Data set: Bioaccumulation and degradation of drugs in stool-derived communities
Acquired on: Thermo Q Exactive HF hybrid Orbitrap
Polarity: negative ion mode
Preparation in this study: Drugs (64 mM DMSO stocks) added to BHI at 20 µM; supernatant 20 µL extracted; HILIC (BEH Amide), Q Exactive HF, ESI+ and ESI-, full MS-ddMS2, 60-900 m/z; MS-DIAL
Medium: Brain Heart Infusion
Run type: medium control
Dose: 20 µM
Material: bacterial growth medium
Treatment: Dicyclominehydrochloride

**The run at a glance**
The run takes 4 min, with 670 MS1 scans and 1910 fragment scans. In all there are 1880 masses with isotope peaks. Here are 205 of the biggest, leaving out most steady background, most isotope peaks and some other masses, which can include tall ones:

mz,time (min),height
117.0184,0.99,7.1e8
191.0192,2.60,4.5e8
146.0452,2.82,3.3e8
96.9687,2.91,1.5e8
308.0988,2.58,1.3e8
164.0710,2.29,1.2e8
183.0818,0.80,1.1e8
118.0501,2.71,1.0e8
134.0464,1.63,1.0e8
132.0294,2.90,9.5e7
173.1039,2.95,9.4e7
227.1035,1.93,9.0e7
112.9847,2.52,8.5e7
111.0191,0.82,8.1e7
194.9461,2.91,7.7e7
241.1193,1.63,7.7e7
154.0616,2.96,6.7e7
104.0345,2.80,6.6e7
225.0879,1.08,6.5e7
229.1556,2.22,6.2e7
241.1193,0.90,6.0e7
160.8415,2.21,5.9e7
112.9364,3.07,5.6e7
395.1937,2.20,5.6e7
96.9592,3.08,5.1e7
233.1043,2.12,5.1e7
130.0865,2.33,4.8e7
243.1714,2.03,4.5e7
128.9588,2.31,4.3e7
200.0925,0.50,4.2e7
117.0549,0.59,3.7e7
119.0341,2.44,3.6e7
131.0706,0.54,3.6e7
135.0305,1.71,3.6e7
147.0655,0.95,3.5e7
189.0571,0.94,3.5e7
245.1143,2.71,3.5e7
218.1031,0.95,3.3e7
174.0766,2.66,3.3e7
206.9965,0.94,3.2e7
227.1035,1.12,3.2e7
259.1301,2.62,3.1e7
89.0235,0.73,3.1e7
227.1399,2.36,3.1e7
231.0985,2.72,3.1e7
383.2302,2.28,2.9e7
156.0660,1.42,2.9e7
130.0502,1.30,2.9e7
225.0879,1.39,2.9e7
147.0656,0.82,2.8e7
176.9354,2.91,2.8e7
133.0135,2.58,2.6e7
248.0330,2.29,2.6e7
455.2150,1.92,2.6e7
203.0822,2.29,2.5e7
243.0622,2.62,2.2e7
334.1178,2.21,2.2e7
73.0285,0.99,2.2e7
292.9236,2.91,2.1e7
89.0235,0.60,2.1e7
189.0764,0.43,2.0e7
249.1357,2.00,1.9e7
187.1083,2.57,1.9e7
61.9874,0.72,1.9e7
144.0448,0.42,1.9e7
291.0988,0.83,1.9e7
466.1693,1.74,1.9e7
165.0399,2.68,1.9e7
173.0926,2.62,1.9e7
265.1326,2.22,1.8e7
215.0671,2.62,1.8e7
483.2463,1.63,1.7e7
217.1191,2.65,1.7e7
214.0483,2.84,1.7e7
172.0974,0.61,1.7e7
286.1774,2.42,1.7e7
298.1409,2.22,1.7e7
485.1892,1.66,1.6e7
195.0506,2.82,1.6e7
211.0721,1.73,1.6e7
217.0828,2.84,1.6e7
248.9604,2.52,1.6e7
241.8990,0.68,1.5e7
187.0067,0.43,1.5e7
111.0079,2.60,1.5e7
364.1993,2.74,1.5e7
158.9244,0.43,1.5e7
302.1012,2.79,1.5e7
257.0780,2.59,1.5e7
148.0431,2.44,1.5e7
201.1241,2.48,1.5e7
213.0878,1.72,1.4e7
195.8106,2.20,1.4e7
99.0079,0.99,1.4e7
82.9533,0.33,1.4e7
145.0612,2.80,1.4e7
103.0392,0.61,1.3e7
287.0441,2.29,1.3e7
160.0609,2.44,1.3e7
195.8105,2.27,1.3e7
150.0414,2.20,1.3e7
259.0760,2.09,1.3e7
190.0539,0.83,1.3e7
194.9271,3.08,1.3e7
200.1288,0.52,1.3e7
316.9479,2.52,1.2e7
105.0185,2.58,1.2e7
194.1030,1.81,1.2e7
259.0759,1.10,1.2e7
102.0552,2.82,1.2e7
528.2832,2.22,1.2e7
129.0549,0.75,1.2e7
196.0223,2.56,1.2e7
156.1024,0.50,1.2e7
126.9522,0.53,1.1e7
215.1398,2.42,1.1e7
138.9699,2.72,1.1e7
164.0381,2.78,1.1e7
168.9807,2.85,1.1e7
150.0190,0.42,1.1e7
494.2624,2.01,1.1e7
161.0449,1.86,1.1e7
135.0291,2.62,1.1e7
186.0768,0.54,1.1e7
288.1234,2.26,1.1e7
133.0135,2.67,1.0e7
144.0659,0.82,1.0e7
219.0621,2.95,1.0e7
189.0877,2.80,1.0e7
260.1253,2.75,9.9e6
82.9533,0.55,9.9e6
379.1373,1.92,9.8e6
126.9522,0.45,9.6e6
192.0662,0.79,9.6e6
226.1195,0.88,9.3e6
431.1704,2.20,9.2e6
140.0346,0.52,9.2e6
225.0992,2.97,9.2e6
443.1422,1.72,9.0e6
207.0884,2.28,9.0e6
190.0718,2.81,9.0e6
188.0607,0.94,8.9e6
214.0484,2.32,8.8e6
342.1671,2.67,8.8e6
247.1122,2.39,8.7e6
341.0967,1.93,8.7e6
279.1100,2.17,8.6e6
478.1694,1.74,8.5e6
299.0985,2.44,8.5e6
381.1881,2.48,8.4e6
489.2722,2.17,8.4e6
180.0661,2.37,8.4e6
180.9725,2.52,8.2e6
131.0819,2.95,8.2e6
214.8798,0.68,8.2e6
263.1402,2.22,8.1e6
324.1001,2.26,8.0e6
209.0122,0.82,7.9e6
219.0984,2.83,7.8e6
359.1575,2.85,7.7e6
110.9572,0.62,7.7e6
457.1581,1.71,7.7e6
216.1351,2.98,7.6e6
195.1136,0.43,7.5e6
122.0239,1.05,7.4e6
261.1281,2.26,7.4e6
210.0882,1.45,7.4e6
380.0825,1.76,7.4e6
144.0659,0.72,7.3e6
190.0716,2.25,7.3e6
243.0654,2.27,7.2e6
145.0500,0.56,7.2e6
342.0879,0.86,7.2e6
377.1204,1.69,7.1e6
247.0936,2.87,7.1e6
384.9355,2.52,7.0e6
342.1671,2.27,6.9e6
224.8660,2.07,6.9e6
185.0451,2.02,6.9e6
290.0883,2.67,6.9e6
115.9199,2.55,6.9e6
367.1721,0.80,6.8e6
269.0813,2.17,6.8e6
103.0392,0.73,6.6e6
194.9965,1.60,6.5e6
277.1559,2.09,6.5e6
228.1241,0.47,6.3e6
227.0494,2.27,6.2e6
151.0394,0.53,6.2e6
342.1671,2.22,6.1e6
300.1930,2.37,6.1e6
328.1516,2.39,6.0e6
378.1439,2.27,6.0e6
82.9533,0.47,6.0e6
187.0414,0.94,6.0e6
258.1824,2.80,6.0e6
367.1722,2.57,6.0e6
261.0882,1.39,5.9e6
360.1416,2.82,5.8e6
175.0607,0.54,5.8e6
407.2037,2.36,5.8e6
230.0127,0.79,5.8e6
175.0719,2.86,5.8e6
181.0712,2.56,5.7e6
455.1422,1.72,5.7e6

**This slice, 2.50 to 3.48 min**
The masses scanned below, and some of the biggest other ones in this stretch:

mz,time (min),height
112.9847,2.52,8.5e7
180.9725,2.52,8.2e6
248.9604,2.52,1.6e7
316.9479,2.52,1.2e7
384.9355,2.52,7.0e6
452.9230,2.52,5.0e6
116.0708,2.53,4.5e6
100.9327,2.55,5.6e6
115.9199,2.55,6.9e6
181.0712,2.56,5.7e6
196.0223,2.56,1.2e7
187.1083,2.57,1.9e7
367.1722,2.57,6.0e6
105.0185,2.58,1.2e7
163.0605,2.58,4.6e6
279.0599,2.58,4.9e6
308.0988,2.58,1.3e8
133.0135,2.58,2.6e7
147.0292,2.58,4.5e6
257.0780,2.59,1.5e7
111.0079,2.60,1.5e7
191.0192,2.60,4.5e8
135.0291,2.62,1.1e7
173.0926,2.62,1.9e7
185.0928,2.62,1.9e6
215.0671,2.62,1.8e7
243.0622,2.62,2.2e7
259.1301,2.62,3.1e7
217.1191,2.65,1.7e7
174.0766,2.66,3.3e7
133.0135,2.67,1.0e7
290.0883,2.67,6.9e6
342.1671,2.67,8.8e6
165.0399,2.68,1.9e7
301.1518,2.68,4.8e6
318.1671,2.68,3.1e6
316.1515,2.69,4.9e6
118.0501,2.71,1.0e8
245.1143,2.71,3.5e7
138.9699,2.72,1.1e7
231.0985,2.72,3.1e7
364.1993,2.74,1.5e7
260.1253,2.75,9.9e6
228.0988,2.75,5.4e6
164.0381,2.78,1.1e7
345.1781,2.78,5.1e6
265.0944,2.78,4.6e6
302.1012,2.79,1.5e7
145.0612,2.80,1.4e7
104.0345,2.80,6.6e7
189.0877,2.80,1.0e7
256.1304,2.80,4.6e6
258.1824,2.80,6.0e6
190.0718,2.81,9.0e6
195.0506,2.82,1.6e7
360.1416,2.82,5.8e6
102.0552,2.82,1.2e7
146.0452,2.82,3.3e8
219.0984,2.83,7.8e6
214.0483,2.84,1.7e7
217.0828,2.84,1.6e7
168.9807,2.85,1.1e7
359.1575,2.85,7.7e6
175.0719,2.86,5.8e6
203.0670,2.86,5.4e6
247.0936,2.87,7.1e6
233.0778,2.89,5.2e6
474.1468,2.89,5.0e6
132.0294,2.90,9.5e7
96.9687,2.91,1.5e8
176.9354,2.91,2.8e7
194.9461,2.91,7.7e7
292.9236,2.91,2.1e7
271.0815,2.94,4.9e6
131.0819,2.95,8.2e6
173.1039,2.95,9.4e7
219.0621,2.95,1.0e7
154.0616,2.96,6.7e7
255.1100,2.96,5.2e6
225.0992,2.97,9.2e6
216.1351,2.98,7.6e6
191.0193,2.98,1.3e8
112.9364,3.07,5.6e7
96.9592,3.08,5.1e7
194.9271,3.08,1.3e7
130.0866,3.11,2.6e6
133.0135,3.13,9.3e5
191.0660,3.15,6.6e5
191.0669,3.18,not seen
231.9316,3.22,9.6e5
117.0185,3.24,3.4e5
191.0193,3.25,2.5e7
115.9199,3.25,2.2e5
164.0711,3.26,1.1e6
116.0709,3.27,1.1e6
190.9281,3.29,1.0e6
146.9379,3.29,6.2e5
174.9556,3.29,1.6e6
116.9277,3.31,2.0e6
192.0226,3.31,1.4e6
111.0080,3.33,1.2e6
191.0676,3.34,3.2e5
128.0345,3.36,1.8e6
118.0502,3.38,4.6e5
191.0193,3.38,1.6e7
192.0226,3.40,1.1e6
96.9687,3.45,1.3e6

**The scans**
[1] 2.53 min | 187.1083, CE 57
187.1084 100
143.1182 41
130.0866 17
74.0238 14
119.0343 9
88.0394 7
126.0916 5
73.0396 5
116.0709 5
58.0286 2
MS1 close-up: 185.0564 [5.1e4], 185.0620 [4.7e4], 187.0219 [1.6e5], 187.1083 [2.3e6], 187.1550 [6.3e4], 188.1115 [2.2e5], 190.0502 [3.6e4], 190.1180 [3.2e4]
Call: C8H15N2O3-; most likely C8H16N2O3 as [M-H]-. No structure assigned. Class: Carboxylic acids and derivatives.
Peak formulas, by exact mass:
58.0286 C2H4NO-
73.0396 C2H5N2O-
74.0238 C2H4NO2-
88.0394 C3H6NO2- (loss of C5H9NO)
116.0709 C5H10NO2- (loss of C3H5NO)
126.0916 C7H12NO- (loss of CH3NO2)
130.0866 C6H12NO2- (loss of C2H3NO)
143.1182 C7H15N2O- (loss of CO2)
187.1084 C8H15N2O3- precursor
Ranked candidates for C8H16N2O3 [M-H]-:
Gly-Leu, CC(C)CC(NC(=O)CN)C(=O)O, p=0.45
Ala-Val, CC(N)C(=O)NC(C(=O)O)C(C)C, p=0.09
Gly-Ile, CCC(C)C(NC(=O)CN)C(=O)O, p=0.06
other, p=0.40

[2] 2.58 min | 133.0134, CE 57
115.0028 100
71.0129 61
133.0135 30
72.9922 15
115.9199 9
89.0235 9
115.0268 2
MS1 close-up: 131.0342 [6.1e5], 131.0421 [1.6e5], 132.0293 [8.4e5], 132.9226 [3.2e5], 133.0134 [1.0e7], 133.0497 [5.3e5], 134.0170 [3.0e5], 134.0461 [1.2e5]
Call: The ion is C4H5O5-. Class: Hydroxy acids and derivatives.
Peak formulas, by exact mass:
71.0129 C3H3O2- (loss of CH2O3)
72.9922 C2HO3- (loss of C2H4O2)
89.0235 C3H5O3- (loss of CO2)
115.0028 C4H3O4- (loss of H2O)
133.0135 C4H5O5- precursor

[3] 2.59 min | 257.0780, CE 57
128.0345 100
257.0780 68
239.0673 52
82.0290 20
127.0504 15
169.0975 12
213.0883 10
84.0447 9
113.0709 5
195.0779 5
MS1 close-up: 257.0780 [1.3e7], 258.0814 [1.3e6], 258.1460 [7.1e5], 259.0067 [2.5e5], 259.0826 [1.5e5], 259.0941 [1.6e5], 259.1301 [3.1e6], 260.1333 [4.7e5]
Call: The ion is C10H13N2O6-. Class: Carboxylic acids and derivatives.
Peak formulas, by exact mass:
82.0290 C4H4NO-
84.0447 C4H6NO-
113.0709 C5H9N2O-
127.0504 C5H7N2O2-
128.0345 C5H6NO3-
169.0975 C8H13N2O2- (loss of C2O4)
195.0779 C9H11N2O3- (loss of CH2O3)
213.0883 C9H13N2O4- (loss of CO2)
239.0673 C10H11N2O5- (loss of H2O)
257.0780 C10H13N2O6- precursor

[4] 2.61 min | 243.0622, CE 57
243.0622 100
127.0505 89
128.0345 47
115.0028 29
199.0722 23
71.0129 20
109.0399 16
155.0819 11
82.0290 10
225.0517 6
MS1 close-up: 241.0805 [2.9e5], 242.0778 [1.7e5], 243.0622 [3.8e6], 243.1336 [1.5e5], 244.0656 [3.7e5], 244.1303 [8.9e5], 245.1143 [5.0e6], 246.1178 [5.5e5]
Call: The ion is C9H11N2O6-. Class: Peptidomimetics.
Peak formulas, by exact mass:
71.0129 C3H3O2-
82.0290 C4H4NO-
109.0399 C5H5N2O-
115.0028 C4H3O4-
127.0505 C5H7N2O2-
128.0345 C5H6NO3-
155.0819 C7H11N2O2- (loss of C2O4)
199.0722 C8H11N2O4- (loss of CO2)
225.0517 C9H9N2O5- (loss of H2O)
243.0622 C9H11N2O6- precursor

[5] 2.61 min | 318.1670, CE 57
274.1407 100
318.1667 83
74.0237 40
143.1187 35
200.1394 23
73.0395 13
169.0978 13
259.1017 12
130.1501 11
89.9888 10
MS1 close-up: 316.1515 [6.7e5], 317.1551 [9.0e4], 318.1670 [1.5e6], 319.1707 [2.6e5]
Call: C13H24N3O6-; most likely C13H25N3O6 as [M-H]-. No structure assigned.
Peak formulas, by exact mass:
73.0395 C2H5N2O-
74.0237 C2H4NO2-
143.1187 C7H15N2O-
169.0978 C8H13N2O2-
200.1394 C9H18N3O2-
274.1407 C11H20N3O5- (loss of C2H4O)
318.1667 C13H24N3O6- precursor
Ranked candidates for C13H25N3O6 [M-H]-:
Ser-Ile-Thr, CCC(C)C(NC(=O)C(N)CO)C(=O)NC(C(=O)O)C(C)O, p=0.07
Thr-Ile-Ser, CCC(C)C(NC(=O)C(N)C(C)O)C(=O)NC(CO)C(=O)O, p=0.05
Ser-Leu-Thr, CC(C)CC(NC(=O)C(N)CO)C(=O)NC(C(=O)O)C(C)O, p=0.04
Thr-Leu-Ser, CC(C)CC(NC(=O)C(N)C(C)O)C(=O)NC(CO)C(=O)O, p=0.04
other, p=0.80

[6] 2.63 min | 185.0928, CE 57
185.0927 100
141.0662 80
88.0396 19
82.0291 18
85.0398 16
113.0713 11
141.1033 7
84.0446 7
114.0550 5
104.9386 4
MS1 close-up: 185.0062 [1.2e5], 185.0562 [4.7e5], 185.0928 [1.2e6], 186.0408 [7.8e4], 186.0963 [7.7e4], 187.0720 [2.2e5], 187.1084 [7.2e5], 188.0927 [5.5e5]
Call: C8H13N2O3-; most likely C8H14N2O3 as [M-H]-. No structure assigned. Class: Carboxylic acids and derivatives.
Peak formulas, by exact mass:
82.0291 C4H4NO-
84.0446 C4H6NO-
85.0398 C3H5N2O-
88.0396 C3H6NO2- (loss of C5H7NO)
113.0713 C5H9N2O- (loss of C3H4O2)
114.0550 C5H8NO2- (loss of C3H5NO)
141.0662 C6H9N2O2- (loss of C2H4O)
141.1033 C7H13N2O- (loss of CO2)
185.0927 C8H13N2O3- precursor
Ranked candidates for C8H14N2O3 [M-H]-:
H-pro-ala-oh, CC(NC(=O)C1CCCN1)C(=O)O, p=0.40
other, p=0.60

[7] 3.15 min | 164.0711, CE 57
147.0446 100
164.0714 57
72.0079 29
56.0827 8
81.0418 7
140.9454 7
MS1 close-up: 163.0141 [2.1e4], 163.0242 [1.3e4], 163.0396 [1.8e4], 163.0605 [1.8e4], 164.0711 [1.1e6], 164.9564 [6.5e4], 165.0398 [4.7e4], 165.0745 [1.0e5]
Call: C9H10NO2-; most likely C9H11NO2 as [M-H]-. No structure assigned.
Peak formulas, by exact mass:
72.0079 C2H2NO2- (loss of C7H8)
147.0446 C9H7O2- (loss of NH3)
164.0714 C9H10NO2- precursor
Ranked candidates for C9H11NO2 [M-H]-:
Phenylalanine, NC(Cc1ccccc1)C(=O)O, p=0.16
other, p=0.84

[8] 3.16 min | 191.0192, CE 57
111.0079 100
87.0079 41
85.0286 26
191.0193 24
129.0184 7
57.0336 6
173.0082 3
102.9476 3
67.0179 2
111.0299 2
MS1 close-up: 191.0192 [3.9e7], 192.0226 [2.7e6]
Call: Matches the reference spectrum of Citric acid. Formula C6H8O7, ion [M-H]-, structure O=C(O)CC(O)(CC(=O)O)C(=O)O. Compound class: Organic acids and derivatives > Carboxylic acids and derivatives.
Peak formulas, by exact mass:
57.0336 C3H5O-
85.0286 C4H5O2-
87.0079 C3H3O3-
111.0079 C5H3O3- (loss of CH4O4)
129.0184 C5H5O4- (loss of CH2O3)
173.0082 C6H5O6- (loss of H2O)
191.0193 C6H7O7- precursor

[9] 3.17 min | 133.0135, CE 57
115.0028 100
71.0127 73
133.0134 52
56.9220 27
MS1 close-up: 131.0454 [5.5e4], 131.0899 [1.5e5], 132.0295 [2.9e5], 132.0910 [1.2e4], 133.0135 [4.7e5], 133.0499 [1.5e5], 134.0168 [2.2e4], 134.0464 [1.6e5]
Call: The ion is C4H5O5-.
Peak formulas, by exact mass:
71.0127 C3H3O2- (loss of CH2O3)
115.0028 C4H3O4- (loss of H2O)
133.0134 C4H5O5- precursor

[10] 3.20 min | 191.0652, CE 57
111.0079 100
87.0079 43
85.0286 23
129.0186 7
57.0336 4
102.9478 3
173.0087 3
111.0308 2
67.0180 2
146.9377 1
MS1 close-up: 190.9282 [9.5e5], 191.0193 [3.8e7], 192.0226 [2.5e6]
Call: Tentative composition C6H11N2O5-. This scan alone may not settle the call. The spectrum may be mixed.
Peak formulas, by exact mass:
57.0336 C3H5O-
85.0286 C4H5O2-
87.0079 C3H3O3-
111.0079 C5H3O3-
129.0186 C5H5O4- (loss of CH6N2O)

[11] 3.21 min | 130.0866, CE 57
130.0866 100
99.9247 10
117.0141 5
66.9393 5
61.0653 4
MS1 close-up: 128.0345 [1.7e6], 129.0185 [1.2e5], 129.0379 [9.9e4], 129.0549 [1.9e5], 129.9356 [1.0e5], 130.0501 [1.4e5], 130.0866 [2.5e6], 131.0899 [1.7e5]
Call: Tentative composition C6H12NO2-.

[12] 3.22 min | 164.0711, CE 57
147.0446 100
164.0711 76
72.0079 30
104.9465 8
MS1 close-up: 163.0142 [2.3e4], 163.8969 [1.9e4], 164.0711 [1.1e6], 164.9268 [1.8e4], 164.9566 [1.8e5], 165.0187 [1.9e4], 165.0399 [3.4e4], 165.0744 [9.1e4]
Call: C9H10NO2-; most likely C9H11NO2 as [M-H]-. No structure assigned.
Peak formulas, by exact mass:
72.0079 C2H2NO2- (loss of C7H8)
147.0446 C9H7O2- (loss of NH3)
164.0711 C9H10NO2- precursor
Ranked candidates for C9H11NO2 [M-H]-:
Phenylalanine, NC(Cc1ccccc1)C(=O)O, p=0.30
other, p=0.70

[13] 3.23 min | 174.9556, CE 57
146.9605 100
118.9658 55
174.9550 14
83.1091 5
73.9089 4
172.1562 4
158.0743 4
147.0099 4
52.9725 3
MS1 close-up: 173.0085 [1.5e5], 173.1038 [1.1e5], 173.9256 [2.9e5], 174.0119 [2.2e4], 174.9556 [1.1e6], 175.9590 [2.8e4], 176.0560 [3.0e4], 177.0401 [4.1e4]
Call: Reads as inorganic or metal-containing ion. This scan alone may not settle the call.

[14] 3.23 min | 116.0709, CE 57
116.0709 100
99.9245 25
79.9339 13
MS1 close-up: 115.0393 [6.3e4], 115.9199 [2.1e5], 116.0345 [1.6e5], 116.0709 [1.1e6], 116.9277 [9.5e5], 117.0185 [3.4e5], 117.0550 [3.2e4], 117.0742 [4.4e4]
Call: The ion is C5H10NO2-. This scan alone may not settle the call.

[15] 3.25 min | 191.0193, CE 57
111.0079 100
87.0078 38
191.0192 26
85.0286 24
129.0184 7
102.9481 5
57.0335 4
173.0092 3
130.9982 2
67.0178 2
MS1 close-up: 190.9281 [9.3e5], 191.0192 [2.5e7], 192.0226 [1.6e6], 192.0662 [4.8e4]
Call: Putatively Citric acid (C6H8O7, [M-H]-): O=C(O)CC(O)(CC(=O)O)C(=O)O Stereochemistry is not determined. Class: Organic acids and derivatives > Carboxylic acids and derivatives.
Peak formulas, by exact mass:
57.0335 C3H5O-
85.0286 C4H5O2-
87.0078 C3H3O3-
111.0079 C5H3O3- (loss of CH4O4)
129.0184 C5H5O4- (loss of CH2O3)
130.9982 C4H3O5- (*C(O)(CC(=O)O)C(=O)O)
173.0092 C6H5O6- (loss of H2O)
191.0192 C6H7O7- precursor

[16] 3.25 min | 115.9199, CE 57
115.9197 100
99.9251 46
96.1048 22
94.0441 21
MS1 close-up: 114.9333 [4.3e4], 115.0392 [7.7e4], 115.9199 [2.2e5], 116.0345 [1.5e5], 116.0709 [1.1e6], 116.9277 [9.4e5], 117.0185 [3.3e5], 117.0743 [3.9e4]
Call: Reads as inorganic or metal-containing ion. This scan alone may not settle the call. The spectrum may be mixed.

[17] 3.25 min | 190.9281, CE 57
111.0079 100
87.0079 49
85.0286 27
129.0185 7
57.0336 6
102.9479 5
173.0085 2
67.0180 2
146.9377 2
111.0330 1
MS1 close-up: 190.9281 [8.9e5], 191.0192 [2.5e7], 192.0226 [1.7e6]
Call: Reads as inorganic or metal-containing ion. This scan alone may not settle the call. The spectrum may be mixed.

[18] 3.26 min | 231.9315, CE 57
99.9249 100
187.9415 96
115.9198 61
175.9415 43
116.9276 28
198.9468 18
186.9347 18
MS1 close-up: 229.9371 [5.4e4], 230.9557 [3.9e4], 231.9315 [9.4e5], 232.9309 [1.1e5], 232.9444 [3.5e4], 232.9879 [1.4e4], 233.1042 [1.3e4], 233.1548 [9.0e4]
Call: Reads as inorganic or metal-containing ion.

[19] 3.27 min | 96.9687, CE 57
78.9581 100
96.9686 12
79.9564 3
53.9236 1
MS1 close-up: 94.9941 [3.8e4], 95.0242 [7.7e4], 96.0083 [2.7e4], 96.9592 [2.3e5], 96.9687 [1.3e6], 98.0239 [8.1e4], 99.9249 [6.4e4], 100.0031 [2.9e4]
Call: Tentative composition CH2ClO3-. This scan alone may not settle the call.
Peak formulas, by exact mass:
78.9581 CClO2- (loss of H2O)
96.9686 CH2ClO3- precursor

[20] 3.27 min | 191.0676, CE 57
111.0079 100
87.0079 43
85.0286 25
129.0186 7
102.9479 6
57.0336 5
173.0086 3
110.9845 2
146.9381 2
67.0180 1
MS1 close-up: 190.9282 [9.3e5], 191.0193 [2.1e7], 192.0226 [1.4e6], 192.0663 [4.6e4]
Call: Tentative composition C6H11N2O5-. The spectrum may be mixed.
Peak formulas, by exact mass:
57.0336 C3H5O-
85.0286 C4H5O2-
87.0079 C3H3O3-
111.0079 C5H3O3-
129.0186 C5H5O4- (loss of CH6N2O)

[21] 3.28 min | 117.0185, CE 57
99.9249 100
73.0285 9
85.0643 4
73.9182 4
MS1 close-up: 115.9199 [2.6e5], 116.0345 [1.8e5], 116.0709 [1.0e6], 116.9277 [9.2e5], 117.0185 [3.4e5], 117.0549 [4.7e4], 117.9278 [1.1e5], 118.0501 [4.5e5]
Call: Tentative composition C4H5O4-. The spectrum may be mixed.

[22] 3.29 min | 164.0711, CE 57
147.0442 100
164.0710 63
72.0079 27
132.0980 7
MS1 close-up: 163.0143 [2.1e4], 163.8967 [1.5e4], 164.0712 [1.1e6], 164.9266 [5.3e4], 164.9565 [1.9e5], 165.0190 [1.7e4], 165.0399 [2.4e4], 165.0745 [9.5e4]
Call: C9H10NO2-; most likely C9H11NO2 as [M-H]-. No structure assigned.
Peak formulas, by exact mass:
72.0079 C2H2NO2- (loss of C7H8)
147.0442 C9H7O2- (loss of NH3)
164.0710 C9H10NO2- precursor
Ranked candidates for C9H11NO2 [M-H]-:
Phenylalanine, NC(Cc1ccccc1)C(=O)O, p=0.30
other, p=0.70

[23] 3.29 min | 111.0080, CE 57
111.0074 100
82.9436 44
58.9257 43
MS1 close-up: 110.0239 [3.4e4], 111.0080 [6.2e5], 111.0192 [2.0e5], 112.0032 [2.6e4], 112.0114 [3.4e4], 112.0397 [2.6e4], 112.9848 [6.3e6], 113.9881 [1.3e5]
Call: The ion is C5H3O3-. This scan alone may not settle the call.

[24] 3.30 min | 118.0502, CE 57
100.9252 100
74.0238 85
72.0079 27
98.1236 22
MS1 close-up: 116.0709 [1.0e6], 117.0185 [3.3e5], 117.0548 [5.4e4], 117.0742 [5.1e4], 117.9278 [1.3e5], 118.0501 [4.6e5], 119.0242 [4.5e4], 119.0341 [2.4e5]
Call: The ion is C4H8NO3-.

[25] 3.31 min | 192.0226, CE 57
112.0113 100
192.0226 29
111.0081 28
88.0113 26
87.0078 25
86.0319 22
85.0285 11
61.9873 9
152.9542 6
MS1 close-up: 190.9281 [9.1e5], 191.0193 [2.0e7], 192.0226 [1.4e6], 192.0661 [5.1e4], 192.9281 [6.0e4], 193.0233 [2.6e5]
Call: The ion is C6H7O7-. The selected precursor is its M+1 isotope peak.

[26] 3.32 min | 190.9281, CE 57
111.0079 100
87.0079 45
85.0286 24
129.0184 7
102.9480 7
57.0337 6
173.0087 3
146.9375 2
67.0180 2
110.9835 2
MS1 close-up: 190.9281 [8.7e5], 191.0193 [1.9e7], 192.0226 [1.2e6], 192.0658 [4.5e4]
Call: Reads as inorganic or metal-containing ion. This scan alone may not settle the call. The spectrum may be mixed.

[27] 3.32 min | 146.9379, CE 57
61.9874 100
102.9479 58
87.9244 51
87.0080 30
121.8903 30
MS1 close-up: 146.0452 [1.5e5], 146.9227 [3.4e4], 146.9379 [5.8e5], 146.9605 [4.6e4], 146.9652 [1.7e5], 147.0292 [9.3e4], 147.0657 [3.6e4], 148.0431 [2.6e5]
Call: Reads as inorganic or metal-containing ion.

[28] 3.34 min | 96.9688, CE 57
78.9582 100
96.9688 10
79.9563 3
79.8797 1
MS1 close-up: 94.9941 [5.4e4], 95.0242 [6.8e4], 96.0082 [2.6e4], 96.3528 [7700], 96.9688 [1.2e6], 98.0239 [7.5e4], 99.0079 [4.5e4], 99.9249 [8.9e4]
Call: Tentative composition CH2ClO3-. This scan alone may not settle the call.
Peak formulas, by exact mass:
78.9582 CClO2- (loss of H2O)
96.9688 CH2ClO3- precursor

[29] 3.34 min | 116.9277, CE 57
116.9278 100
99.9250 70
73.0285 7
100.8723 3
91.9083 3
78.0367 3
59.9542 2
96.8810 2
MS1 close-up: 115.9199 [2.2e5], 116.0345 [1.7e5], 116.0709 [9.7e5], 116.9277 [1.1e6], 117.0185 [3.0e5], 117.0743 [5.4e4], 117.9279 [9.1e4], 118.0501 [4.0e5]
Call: Reads as inorganic or metal-containing ion.

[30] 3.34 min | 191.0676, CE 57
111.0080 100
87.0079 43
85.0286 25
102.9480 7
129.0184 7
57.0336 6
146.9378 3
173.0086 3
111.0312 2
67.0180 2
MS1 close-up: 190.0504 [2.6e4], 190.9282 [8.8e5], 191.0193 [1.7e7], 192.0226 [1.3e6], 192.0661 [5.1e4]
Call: Tentative composition C6H11N2O5-. The spectrum may be mixed.
Peak formulas, by exact mass:
57.0336 C3H5O-
85.0286 C4H5O2-
87.0079 C3H3O3-
111.0080 C5H3O3-
129.0184 C5H5O4- (loss of CH6N2O)

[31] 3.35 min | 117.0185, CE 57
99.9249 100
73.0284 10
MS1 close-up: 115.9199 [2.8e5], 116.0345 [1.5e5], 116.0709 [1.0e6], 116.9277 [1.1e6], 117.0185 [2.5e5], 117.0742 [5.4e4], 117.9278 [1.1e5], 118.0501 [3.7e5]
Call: The ion is C4H5O4-. The spectrum may be mixed.

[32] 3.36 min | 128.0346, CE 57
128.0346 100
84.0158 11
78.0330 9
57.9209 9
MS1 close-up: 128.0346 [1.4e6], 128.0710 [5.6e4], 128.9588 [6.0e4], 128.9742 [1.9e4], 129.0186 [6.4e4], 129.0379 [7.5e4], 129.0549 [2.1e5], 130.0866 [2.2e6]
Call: Tentative composition C5H6NO3-.

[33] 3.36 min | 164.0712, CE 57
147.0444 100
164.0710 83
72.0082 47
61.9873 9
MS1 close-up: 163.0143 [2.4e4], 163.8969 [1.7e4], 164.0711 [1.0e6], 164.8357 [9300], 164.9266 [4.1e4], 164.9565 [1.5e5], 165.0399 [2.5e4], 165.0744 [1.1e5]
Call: C9H11NO2, seen as [M-H]-; assigned to Phenylalanine, NC(Cc1ccccc1)C(=O)O. Class: Carboxylic acids and derivatives.
Peak formulas, by exact mass:
72.0082 C2H2NO2- (loss of C7H8)
147.0444 C9H7O2- (loss of NH3)
164.0710 C9H10NO2- precursor
Ranked candidates for C9H11NO2 [M-H]-:
Phenylalanine, NC(Cc1ccccc1)C(=O)O, p=0.97
other, p=0.03

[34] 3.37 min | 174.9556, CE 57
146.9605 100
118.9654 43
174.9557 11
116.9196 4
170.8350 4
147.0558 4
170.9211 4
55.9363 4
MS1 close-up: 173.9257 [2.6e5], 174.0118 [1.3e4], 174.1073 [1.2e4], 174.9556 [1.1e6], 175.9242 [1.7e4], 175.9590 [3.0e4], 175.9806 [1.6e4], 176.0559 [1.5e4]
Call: Reads as inorganic or metal-containing ion. This scan alone may not settle the call.

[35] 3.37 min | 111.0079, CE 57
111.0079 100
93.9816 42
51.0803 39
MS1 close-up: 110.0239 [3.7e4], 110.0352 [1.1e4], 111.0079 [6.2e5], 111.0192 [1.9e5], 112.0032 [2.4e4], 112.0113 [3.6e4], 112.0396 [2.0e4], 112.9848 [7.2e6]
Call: The ion is C5H3O3-. This scan alone may not settle the call.

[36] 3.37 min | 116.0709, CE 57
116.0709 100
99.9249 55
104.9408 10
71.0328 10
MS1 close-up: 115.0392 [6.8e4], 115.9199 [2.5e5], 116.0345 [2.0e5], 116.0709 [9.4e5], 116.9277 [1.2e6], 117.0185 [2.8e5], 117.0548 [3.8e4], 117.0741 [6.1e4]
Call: Tentative composition C5H10NO2-.

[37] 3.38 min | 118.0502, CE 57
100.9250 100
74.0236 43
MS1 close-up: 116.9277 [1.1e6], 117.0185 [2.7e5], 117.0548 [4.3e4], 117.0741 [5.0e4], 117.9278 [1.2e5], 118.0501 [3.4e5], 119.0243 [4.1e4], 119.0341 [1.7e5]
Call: The ion is C4H8NO3-. This scan alone may not settle the call.

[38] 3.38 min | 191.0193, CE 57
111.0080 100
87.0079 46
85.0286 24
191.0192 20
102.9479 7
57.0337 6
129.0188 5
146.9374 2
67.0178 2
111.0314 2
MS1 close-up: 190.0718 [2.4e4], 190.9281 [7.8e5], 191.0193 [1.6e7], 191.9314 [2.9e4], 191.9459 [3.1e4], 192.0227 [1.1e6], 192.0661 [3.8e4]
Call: C6H8O7, seen as [M-H]-. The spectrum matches Citric acid, O=C(O)CC(O)(CC(=O)O)C(=O)O (MSI level 2). (Organic acids and derivatives > Carboxylic acids and derivatives).
Peak formulas, by exact mass:
57.0337 C3H5O-
85.0286 C4H5O2-
87.0079 C3H3O3-
111.0080 C5H3O3- (loss of CH4O4)
129.0188 C5H5O4- (loss of CH2O3)
191.0192 C6H7O7- precursor

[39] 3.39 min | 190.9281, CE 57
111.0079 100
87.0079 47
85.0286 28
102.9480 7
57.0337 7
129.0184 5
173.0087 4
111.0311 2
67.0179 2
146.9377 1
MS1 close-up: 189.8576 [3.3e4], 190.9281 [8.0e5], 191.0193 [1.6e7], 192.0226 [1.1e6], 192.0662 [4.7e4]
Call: Reads as inorganic or metal-containing ion. This scan alone may not settle the call. The spectrum may be mixed.

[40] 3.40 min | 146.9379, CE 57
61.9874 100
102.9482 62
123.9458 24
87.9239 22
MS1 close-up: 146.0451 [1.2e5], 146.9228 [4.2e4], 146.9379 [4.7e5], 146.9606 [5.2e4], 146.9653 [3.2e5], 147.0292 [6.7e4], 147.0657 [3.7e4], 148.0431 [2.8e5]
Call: Reads as inorganic or metal-containing ion. The spectrum may be mixed.

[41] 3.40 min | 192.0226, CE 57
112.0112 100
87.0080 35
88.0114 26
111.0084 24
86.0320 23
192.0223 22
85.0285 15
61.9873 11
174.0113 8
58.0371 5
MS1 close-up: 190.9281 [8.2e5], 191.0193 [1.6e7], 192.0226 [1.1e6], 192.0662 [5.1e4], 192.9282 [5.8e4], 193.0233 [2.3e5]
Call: The ion is C6H7O7-. The selected precursor is its M+1 isotope peak.

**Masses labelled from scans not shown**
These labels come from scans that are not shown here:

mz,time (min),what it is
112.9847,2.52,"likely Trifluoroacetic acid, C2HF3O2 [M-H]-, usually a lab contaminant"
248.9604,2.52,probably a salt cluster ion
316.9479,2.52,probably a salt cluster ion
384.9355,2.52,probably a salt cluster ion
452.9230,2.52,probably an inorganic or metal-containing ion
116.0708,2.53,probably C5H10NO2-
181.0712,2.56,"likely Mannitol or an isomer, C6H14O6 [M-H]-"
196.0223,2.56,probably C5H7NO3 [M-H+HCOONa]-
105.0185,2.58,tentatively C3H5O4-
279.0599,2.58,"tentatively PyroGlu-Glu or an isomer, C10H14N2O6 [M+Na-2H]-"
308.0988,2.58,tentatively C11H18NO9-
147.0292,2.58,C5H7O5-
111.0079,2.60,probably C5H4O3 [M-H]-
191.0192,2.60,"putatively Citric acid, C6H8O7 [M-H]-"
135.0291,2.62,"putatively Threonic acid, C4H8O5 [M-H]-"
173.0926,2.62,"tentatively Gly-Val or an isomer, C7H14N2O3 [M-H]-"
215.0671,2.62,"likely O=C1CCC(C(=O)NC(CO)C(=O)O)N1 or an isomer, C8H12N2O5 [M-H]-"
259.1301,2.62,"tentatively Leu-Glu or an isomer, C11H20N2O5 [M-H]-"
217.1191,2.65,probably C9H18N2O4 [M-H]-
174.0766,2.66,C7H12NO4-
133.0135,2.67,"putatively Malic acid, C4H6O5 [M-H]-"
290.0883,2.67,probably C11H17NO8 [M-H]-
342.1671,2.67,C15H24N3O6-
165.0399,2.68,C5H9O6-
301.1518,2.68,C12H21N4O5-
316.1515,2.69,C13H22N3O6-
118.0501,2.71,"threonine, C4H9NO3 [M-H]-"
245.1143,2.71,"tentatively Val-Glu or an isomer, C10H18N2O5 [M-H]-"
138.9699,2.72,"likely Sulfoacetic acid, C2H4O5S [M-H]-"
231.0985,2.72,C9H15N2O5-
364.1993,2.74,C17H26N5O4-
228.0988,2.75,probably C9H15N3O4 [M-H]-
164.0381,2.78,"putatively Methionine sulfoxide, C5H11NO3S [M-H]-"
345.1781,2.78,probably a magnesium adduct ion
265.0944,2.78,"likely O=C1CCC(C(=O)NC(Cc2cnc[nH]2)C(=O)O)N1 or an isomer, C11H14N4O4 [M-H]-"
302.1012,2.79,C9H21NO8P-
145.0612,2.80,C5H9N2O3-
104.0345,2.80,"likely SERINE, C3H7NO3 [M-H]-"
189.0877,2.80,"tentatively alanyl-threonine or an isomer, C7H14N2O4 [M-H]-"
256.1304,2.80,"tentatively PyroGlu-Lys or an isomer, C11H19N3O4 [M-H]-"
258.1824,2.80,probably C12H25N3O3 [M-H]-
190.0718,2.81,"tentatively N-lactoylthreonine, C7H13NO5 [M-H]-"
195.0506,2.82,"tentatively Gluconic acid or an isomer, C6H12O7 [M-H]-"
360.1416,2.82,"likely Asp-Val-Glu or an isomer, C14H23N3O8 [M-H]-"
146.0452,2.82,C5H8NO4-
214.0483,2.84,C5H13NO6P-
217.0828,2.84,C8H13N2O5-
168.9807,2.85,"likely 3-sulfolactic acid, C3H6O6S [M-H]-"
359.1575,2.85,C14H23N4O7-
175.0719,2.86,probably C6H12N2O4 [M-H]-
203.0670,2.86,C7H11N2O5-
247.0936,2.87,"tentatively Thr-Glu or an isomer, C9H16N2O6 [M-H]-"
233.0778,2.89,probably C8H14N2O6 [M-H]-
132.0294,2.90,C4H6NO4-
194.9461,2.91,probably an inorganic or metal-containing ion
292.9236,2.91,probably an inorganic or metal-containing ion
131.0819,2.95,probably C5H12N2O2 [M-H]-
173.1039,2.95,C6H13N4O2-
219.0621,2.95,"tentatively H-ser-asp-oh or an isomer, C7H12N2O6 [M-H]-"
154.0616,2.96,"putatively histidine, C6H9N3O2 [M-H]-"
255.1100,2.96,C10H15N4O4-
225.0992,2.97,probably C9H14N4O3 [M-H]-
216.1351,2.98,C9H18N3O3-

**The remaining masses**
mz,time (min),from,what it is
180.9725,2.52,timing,"probably [M-H+HCOONa]- of the molecule that gives 112.9847 (likely Trifluoroacetic acid), usually a lab contaminant"
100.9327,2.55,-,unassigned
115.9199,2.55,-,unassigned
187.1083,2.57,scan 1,probably C8H16N2O3 [M-H]-
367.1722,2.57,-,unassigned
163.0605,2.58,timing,probably [M-H-H2O]- of the molecule that gives 181.0712 (likely Mannitol or an isomer)
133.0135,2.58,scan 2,C4H5O5-
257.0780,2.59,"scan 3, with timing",probably [M-H]- of the molecule that gives 279.0599 (tentatively PyroGlu-Glu or an isomer)
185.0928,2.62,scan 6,probably C8H14N2O3 [M-H]-
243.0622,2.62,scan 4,C9H11N2O6-
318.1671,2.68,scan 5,probably C13H25N3O6 [M-H]-
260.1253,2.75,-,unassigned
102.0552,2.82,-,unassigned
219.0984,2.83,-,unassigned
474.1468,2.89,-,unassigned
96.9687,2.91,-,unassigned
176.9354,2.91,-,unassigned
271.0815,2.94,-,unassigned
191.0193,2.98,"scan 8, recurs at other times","putatively Citric acid, C6H8O7 [M-H]- (perhaps background, or a peak's tail)"
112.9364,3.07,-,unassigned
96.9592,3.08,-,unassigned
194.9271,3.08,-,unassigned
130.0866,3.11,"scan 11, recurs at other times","tentatively C6H12NO2- (perhaps background, or a peak's tail)"
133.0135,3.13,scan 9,C4H5O5-
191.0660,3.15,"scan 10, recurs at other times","tentatively C6H11N2O5- (the spectrum may be mixed) (perhaps background, or a peak's tail)"
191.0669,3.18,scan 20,"tentatively C6H11N2O5- (the spectrum may be mixed) (not in the survey scan, so doubtful)"
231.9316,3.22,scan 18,probably an inorganic or metal-containing ion
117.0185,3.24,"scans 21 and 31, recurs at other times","tentatively C4H5O4- (the spectrum may be mixed) (perhaps background, or a peak's tail)"
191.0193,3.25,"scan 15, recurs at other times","putatively Citric acid, C6H8O7 [M-H]- (perhaps background, or a peak's tail)"
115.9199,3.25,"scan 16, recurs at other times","probably an inorganic or metal-containing ion (perhaps background, or a peak's tail)"
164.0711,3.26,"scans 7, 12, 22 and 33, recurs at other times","Phenylalanine, C9H11NO2 [M-H]- (perhaps background, or a peak's tail)"
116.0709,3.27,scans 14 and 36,probably C5H10NO2-
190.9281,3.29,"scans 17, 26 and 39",probably an inorganic or metal-containing ion
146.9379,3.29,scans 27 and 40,probably an inorganic or metal-containing ion
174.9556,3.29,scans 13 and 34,probably an inorganic or metal-containing ion
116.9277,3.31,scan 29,probably an inorganic or metal-containing ion
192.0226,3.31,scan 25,perhaps an isotope peak of C6H7O7-
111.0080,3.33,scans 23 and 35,probably C5H3O3-
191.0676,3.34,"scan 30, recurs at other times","tentatively C6H11N2O5- (the spectrum may be mixed) (perhaps background, or a peak's tail)"
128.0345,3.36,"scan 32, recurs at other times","tentatively C5H6NO3- (perhaps background, or a peak's tail)"
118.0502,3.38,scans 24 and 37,probably C4H8NO3-
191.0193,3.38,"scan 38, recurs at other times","putatively Citric acid, C6H8O7 [M-H]- (perhaps background, or a peak's tail)"
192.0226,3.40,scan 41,perhaps an isotope peak of C6H7O7-
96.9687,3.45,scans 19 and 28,tentatively CH2ClO3-

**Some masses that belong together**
- At 2.52 min, 2 masses probably come from one molecule, likely Trifluoroacetic acid (C2HF3O2), usually a lab contaminant: 112.9847 [M-H]- and 180.9725 [M-H+HCOONa]-.
- At 2.56 min, 2 masses probably come from one molecule, likely Mannitol or an isomer (C6H14O6): 181.0712 [M-H]- and 163.0605 [M-H-H2O]-.
- At 2.58 min, 2 masses probably come from one molecule, tentatively PyroGlu-Glu or an isomer (C10H14N2O6): 279.0599 [M+Na-2H]- and 257.0780 [M-H]-.